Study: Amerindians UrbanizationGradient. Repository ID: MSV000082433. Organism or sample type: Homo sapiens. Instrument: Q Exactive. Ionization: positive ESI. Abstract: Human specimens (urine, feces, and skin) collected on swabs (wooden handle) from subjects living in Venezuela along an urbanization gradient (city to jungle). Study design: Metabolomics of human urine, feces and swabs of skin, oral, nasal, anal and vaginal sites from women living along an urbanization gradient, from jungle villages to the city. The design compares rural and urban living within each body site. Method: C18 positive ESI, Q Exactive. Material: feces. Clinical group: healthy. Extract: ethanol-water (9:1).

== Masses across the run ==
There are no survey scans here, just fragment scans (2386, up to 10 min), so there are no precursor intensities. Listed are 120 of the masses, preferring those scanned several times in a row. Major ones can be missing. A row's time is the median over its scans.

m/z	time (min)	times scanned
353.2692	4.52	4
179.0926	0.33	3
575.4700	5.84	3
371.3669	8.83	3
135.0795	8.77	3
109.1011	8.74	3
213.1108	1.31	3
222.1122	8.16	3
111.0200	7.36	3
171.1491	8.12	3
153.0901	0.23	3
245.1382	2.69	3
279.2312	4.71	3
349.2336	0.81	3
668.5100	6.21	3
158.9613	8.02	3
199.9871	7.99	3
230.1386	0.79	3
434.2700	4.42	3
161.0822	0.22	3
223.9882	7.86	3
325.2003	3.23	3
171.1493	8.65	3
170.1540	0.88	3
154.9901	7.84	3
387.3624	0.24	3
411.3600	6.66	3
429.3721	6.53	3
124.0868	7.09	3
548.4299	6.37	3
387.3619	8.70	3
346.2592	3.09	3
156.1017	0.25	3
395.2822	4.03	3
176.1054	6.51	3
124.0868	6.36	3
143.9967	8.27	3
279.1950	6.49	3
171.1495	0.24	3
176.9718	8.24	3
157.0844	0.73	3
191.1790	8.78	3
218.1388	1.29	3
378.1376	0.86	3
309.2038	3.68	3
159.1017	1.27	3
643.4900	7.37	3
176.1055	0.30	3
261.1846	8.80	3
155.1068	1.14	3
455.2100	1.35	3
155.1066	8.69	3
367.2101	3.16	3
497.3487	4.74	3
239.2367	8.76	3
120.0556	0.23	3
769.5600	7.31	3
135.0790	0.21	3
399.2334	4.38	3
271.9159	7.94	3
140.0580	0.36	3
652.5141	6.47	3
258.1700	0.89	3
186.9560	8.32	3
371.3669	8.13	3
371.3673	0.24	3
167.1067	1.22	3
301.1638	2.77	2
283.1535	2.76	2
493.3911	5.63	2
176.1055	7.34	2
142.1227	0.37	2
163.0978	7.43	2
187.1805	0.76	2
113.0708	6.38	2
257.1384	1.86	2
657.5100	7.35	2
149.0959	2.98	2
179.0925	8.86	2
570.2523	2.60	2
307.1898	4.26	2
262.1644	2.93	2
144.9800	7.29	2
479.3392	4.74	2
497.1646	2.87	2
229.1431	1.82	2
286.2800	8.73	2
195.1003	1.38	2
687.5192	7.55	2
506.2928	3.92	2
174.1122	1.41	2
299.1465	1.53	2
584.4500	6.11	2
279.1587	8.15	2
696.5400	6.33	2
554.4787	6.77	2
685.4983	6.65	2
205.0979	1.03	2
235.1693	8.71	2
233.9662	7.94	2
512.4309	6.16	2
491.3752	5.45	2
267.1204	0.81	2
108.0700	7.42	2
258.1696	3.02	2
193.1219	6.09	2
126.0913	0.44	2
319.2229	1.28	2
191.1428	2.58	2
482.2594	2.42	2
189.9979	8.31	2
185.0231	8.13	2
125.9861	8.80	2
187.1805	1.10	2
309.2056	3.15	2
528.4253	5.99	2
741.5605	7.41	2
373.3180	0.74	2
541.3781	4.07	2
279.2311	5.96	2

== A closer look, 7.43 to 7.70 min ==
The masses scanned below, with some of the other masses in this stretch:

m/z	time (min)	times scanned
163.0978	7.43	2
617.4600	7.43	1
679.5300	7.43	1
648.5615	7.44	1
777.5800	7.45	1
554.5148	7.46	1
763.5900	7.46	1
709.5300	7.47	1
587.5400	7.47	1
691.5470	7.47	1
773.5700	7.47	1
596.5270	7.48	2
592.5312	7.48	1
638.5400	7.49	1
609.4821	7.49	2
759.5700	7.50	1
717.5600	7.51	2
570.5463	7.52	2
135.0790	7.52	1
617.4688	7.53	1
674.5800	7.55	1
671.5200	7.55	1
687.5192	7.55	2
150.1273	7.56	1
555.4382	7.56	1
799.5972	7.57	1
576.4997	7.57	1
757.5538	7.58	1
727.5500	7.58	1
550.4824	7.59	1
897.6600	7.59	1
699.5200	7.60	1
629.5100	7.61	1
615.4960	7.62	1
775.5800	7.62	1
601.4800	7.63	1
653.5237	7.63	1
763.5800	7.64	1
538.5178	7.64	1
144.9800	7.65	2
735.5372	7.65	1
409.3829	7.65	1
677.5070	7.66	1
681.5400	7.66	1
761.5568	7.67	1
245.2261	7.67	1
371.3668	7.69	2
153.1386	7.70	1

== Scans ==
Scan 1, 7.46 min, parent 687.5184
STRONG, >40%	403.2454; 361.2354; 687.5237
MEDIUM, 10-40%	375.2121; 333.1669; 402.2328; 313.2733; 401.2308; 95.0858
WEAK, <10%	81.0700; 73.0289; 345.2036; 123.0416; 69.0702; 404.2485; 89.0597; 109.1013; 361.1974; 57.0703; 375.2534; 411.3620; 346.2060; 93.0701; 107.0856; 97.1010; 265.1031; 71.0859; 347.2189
By mass alone: 109.1013 C8H13+, 95.0858 C7H11+, 89.0597 C4H9O2+, 81.0700 C6H9+, 73.0289 C3H5O2+, 69.0702 C5H9+, 57.0703 C4H9+.

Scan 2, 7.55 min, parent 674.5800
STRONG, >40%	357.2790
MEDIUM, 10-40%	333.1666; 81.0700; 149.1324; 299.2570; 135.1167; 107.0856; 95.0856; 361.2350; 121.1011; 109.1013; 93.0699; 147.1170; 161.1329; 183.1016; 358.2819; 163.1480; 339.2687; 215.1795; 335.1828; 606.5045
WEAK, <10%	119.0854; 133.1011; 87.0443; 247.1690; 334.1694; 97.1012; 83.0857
By mass alone: 163.1480 C12H19+, 161.1329 C12H17+, 149.1324 C11H17+, 119.0854 C9H11+, 109.1013 C8H13+, 107.0856 C8H11+, 97.1012 C7H13+, 95.0856 C7H11+, 93.0699 C7H9+, 87.0443 C4H7O2+, 83.0857 C6H11+, 81.0700 C6H9+.

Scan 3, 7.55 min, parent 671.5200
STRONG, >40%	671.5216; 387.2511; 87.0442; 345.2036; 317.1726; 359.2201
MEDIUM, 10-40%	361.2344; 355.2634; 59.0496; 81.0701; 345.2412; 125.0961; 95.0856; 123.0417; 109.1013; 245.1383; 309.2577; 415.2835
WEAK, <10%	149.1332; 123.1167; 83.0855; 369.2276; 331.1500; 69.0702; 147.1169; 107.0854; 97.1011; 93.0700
By mass alone: 149.1332 C11H17+, 123.1167 C9H15+, 109.1013 C8H13+, 107.0854 C8H11+, 97.1011 C7H13+, 95.0856 C7H11+, 93.0700 C7H9+, 87.0442 C4H7O2+, 83.0855 C6H11+, 81.0701 C6H9+, 69.0702 C5H9+, 59.0496 C3H7O+.

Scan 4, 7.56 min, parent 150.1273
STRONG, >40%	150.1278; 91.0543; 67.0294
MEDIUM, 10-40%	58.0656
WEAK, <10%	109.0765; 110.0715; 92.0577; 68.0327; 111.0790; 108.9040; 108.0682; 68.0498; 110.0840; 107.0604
Ion formula C10H16N+; adduct and structure open. Class: Benzene and substituted derivatives.
Peaks: 58.0656 C3H8N+ (C7H8 lost); 91.0543 C7H7+ (C3H9N lost); 150.1278 C10H16N+ precursor

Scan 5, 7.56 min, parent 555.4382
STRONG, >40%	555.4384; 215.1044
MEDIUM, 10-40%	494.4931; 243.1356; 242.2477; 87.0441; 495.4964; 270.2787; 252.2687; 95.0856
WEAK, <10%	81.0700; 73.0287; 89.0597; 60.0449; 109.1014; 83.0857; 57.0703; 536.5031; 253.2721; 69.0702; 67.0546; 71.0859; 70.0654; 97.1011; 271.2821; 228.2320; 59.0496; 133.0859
By mass alone: 109.1014 C8H13+, 97.1011 C7H13+, 95.0856 C7H11+, 89.0597 C4H9O2+, 87.0441 C4H7O2+, 83.0857 C6H11+, 81.0700 C6H9+, 73.0287 C3H5O2+, 71.0859 C5H11+, 70.0654 C4H8N+, 69.0702 C5H9+, 67.0546 C5H7+, 60.0449 C2H6NO+, 59.0496 C3H7O+, 57.0703 C4H9+. Often a marker: 89.0597 (polyethylene glycol unit); isomers are possible.

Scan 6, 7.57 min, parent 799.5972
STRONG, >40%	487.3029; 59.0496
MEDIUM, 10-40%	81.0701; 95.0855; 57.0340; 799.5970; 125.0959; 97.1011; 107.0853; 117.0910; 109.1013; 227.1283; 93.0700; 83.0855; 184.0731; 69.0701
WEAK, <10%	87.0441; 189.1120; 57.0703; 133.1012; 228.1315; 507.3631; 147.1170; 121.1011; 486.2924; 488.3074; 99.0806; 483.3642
By mass alone: 109.1013 C8H13+, 107.0853 C8H11+, 97.1011 C7H13+, 95.0855 C7H11+, 93.0700 C7H9+, 87.0441 C4H7O2+, 83.0855 C6H11+, 81.0701 C6H9+, 69.0701 C5H9+, 59.0496 C3H7O+, 57.0703 C4H9+, 57.0340 C3H5O+.

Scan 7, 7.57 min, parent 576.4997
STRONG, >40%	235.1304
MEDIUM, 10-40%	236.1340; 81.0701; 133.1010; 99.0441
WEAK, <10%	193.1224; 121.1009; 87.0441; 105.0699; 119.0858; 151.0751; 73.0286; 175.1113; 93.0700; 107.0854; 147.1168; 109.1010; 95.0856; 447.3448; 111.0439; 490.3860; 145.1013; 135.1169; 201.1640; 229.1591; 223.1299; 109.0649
Best ion formula, uncertain: C34H67NNaO4+. A better scan would help confirm this.
Peaks: 73.0286 C3H5O2+; 81.0701 C6H9+; 87.0441 C4H7O2+; 93.0700 C7H9+; 99.0441 C5H7O2+; 105.0699 C8H9+; 107.0854 C8H11+; 109.1010 C8H13+; 119.0858 C9H11+; 151.0751 C9H11O2+; 175.1113 C12H15O+; 193.1224 C12H17O2+; 235.1304 C12H20NaO3+

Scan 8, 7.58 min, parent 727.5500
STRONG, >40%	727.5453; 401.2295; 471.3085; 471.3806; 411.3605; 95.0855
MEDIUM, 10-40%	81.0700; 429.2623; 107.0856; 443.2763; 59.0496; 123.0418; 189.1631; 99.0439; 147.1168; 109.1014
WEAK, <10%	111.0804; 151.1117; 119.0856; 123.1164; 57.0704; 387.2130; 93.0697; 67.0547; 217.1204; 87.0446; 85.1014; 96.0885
By mass alone: 123.1164 C9H15+, 119.0856 C9H11+, 109.1014 C8H13+, 107.0856 C8H11+, 95.0855 C7H11+, 93.0697 C7H9+, 87.0446 C4H7O2+, 85.1014 C6H13+, 81.0700 C6H9+, 67.0547 C5H7+, 59.0496 C3H7O+, 57.0704 C4H9+.

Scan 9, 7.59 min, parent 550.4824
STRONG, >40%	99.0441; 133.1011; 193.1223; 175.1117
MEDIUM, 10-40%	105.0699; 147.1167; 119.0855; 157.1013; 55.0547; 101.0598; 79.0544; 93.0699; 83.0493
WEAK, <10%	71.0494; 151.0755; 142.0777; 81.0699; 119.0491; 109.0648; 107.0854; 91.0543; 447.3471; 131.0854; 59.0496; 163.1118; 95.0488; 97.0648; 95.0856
Candidate ion formulas, none certain: C34H64NO4+ 0.81. Under C34H64NO4+: assigned product ions: 193.1223 C12H17O2+, 175.1117 C12H15O+, 157.1013 C12H13+, 151.0755 C9H11O2+, 119.0855 C9H11+, 119.0491 C8H7O+, 109.0648 C7H9O+, 107.0854 C8H11+, 105.0699 C8H9+, 101.0598 C5H9O2+, 99.0441 C5H7O2+, 93.0699 C7H9+, 91.0543 C7H7+, 83.0493 C5H7O+, 81.0699 C6H9+, 79.0544 C6H7+, 71.0494 C4H7O+, 55.0547 C4H7+.

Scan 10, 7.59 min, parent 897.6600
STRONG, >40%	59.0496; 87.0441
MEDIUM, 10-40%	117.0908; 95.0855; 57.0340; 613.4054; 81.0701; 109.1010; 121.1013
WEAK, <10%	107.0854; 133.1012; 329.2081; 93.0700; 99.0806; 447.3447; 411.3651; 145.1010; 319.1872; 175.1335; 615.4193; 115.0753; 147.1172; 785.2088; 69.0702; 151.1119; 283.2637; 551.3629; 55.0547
By mass alone: 109.1010 C8H13+, 107.0854 C8H11+, 95.0855 C7H11+, 93.0700 C7H9+, 87.0441 C4H7O2+, 81.0701 C6H9+, 59.0496 C3H7O+, 57.0340 C3H5O+.

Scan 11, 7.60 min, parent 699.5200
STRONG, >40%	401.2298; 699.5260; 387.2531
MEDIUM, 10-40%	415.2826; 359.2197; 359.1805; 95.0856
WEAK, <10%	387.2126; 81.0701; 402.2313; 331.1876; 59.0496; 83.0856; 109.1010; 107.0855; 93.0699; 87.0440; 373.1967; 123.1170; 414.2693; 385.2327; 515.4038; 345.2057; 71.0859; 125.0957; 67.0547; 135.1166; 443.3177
By mass alone: 95.0856 C7H11+, 81.0701 C6H9+.

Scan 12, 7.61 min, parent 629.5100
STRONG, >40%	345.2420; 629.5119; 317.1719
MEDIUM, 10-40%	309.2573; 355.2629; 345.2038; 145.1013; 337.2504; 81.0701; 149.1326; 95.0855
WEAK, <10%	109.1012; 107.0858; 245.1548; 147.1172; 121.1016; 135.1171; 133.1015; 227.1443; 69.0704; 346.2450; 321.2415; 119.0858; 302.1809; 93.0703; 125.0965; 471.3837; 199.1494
By mass alone: 149.1326 C11H17+, 119.0858 C9H11+, 109.1012 C8H13+, 107.0858 C8H11+, 95.0855 C7H11+, 93.0703 C7H9+, 81.0701 C6H9+, 69.0704 C5H9+. Candidate ion formulas, none certain: C35H69N2O7+ 0.38.

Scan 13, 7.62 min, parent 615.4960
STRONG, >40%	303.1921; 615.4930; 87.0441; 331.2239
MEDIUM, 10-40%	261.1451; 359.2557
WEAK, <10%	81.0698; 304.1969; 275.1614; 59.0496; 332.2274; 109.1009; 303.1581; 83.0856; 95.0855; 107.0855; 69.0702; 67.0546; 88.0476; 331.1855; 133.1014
Best ion formula, uncertain: C37H68NaO5+. Another ion of the same compound would help confirm this.
Peaks: 59.0496 C3H7O+; 81.0698 C6H9+; 83.0856 C6H11+; 87.0441 C4H7O2+; 109.1009 C8H13+; 261.1451 C14H22NaO3+; 275.1614 C15H24NaO3+; 303.1921 C17H28NaO3+; 331.2239 C19H32NaO3+; 359.2557 C21H36NaO3+; 615.4930 C37H68NaO5+ precursor

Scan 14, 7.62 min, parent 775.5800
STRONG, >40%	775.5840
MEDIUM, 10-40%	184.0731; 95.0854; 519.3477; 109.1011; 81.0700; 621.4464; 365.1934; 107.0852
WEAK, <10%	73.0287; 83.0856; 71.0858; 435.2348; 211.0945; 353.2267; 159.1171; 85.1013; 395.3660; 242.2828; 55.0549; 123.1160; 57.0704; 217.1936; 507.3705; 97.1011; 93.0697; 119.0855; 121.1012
By mass alone: 159.1171 C12H15+, 119.0855 C9H11+, 109.1011 C8H13+, 107.0852 C8H11+, 97.1011 C7H13+, 95.0854 C7H11+, 93.0697 C7H9+, 85.1013 C6H13+, 83.0856 C6H11+, 81.0700 C6H9+, 73.0287 C3H5O2+, 71.0858 C5H11+, 57.0704 C4H9+, 55.0549 C4H7+.

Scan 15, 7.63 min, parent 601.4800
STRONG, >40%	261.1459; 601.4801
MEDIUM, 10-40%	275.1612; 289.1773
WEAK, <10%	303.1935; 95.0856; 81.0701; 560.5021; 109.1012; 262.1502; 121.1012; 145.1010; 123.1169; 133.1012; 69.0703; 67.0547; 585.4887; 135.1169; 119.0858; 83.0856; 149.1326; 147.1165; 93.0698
By mass alone: 95.0856 C7H11+, 81.0701 C6H9+. Candidate ion formulas, none certain: C33H65N2O7+ 0.11.

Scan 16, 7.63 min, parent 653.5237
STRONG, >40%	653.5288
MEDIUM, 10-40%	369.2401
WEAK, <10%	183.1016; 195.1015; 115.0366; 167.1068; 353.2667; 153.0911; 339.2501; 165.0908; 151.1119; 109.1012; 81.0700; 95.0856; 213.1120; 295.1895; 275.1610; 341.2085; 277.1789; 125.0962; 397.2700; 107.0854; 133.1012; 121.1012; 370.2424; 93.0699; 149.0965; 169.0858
By mass alone: 149.0965 C10H13O+, 109.1012 C8H13+, 107.0854 C8H11+, 95.0856 C7H11+, 93.0699 C7H9+, 81.0700 C6H9+.

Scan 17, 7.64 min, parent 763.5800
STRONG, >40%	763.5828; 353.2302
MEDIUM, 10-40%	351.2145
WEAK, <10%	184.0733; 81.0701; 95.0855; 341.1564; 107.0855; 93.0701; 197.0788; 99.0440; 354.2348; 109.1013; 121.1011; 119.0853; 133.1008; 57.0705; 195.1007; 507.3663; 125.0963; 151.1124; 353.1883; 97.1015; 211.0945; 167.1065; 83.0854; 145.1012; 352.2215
By mass alone: 119.0853 C9H11+, 109.1013 C8H13+, 107.0855 C8H11+, 95.0855 C7H11+, 93.0701 C7H9+, 81.0701 C6H9+.

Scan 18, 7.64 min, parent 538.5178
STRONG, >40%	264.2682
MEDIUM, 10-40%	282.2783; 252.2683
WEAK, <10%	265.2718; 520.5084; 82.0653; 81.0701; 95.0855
Fragments are those of a ceramide. Mass fits Cer 18:1;O2/16:0, C34H67NO3, as [M+H]+. Double-bond positions are not determined.
Peaks: 82.0653 C5H8N+; 252.2683 C17H34N+; 264.2682 C18H34N+; 282.2783 C18H36NO+; 520.5084 C34H66NO2+ (H2O lost)

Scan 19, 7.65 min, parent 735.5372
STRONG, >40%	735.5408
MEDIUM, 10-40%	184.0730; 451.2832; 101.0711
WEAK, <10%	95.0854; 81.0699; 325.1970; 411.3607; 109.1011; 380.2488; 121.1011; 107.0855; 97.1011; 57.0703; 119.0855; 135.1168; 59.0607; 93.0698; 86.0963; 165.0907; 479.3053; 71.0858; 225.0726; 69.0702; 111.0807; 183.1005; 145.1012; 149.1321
By mass alone: 149.1321 C11H17+, 119.0855 C9H11+, 109.1011 C8H13+, 107.0855 C8H11+, 101.0711 C4H9N2O+, 97.1011 C7H13+, 95.0854 C7H11+, 93.0698 C7H9+, 86.0963 C5H12N+, 81.0699 C6H9+, 71.0858 C5H11+, 69.0702 C5H9+, 59.0607 C2H7N2+, 57.0703 C4H9+.

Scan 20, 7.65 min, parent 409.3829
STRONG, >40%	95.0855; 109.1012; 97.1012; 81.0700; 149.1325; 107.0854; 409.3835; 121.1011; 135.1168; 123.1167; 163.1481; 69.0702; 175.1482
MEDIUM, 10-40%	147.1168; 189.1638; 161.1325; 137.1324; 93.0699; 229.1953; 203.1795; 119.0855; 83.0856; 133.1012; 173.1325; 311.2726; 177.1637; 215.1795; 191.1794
Ion formula C30H49+; adduct and structure open.
Peaks: 69.0702 C5H9+; 81.0700 C6H9+; 83.0856 C6H11+; 93.0699 C7H9+; 95.0855 C7H11+; 97.1012 C7H13+; 107.0854 C8H11+; 109.1012 C8H13+; 119.0855 C9H11+; 123.1167 C9H15+; 137.1324 C10H17+; 149.1325 C11H17+; 161.1325 C12H17+; 163.1481 C12H19+; 173.1325 C13H17+; 175.1482 C13H19+; 177.1637 C13H21+; 189.1638 C14H21+; 191.1794 C14H23+; 203.1795 C15H23+; 215.1795 C16H23+; 229.1953 C17H25+; 311.2726 C23H35+ (C7H14 lost); 409.3835 C30H49+ precursor

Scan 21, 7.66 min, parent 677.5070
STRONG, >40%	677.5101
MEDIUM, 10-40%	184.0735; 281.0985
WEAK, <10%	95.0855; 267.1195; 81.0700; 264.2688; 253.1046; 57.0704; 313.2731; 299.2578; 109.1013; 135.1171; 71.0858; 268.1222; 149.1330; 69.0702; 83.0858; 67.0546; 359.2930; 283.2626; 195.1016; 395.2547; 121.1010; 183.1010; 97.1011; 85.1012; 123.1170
By mass alone: 149.1330 C11H17+, 123.1170 C9H15+, 109.1013 C8H13+, 97.1011 C7H13+, 95.0855 C7H11+, 85.1012 C6H13+, 83.0858 C6H11+, 81.0700 C6H9+, 71.0858 C5H11+, 69.0702 C5H9+, 67.0546 C5H7+, 57.0704 C4H9+.

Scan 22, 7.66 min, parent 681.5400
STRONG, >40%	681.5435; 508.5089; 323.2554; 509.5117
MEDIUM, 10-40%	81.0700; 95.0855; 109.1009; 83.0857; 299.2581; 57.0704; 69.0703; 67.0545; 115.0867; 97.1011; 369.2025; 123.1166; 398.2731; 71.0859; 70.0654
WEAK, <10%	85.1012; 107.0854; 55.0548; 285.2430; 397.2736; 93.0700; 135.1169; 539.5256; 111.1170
By mass alone: 123.1166 C9H15+, 115.0867 C5H11N2O+, 111.1170 C8H15+, 109.1009 C8H13+, 107.0854 C8H11+, 97.1011 C7H13+, 95.0855 C7H11+, 93.0700 C7H9+, 85.1012 C6H13+, 83.0857 C6H11+, 81.0700 C6H9+, 71.0859 C5H11+, 70.0654 C4H8N+, 69.0703 C5H9+, 67.0545 C5H7+, 57.0704 C4H9+, 55.0548 C4H7+. Candidate ion formulas, none certain: C39H73N2O7+ 0.24.

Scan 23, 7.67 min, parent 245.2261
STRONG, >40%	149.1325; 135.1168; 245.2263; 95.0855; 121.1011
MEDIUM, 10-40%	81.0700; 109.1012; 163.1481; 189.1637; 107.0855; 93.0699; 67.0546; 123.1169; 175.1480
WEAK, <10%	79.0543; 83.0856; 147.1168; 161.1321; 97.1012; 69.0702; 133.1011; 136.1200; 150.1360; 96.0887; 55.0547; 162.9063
Ion formula C18H29+; adduct and structure open.
Peaks: 67.0546 C5H7+; 79.0543 C6H7+; 81.0700 C6H9+; 83.0856 C6H11+; 93.0699 C7H9+; 95.0855 C7H11+; 107.0855 C8H11+; 109.1012 C8H13+; 123.1169 C9H15+; 149.1325 C11H17+ (C7H12 lost); 161.1321 C12H17+ (C6H12 lost); 163.1481 C12H19+ (C6H10 lost); 175.1480 C13H19+ (C5H10 lost); 189.1637 C14H21+ (C4H8 lost); 245.2263 C18H29+ precursor

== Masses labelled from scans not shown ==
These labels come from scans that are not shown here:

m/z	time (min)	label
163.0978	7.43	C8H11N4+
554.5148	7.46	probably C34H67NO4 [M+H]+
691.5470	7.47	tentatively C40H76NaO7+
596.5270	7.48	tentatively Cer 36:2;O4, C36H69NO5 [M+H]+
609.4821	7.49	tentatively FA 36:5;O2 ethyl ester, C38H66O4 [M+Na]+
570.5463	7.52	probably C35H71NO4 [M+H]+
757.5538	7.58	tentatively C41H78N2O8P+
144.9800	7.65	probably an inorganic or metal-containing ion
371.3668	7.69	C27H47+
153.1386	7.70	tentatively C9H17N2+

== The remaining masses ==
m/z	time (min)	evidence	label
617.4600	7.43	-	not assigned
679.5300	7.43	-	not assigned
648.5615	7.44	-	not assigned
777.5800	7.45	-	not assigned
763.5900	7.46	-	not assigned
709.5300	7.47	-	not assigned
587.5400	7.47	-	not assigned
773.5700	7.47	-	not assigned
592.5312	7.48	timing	probably [M+Na]+ of the molecule that gives 570.5463 (C35H71NO4)
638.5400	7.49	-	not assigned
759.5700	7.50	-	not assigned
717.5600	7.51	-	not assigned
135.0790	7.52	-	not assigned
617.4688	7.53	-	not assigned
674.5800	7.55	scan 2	not assigned
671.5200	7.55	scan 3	not assigned
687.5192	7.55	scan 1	not assigned
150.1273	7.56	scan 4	C10H16N+
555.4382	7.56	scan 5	not assigned
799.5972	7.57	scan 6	not assigned
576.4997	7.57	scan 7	tentatively C34H67NNaO4+
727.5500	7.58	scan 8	not assigned
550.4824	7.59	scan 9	not assigned
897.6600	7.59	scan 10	not assigned
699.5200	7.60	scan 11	not assigned
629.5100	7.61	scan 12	not assigned
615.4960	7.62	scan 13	tentatively C37H68NaO5+
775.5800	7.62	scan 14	not assigned
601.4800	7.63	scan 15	not assigned
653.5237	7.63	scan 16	not assigned
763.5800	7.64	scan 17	not assigned
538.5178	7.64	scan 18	Cer 18:1;O2/16:0, C34H67NO3 [M+H]+
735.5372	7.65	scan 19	not assigned
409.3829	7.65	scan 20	C30H49+
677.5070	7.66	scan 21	not assigned
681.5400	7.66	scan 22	not assigned
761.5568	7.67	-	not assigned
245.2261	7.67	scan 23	C18H29+

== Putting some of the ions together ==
- At 7.52 min, 2 masses probably come from one molecule, C35H71NO4: 570.5463 [M+H]+ and 592.5312 [M+Na]+.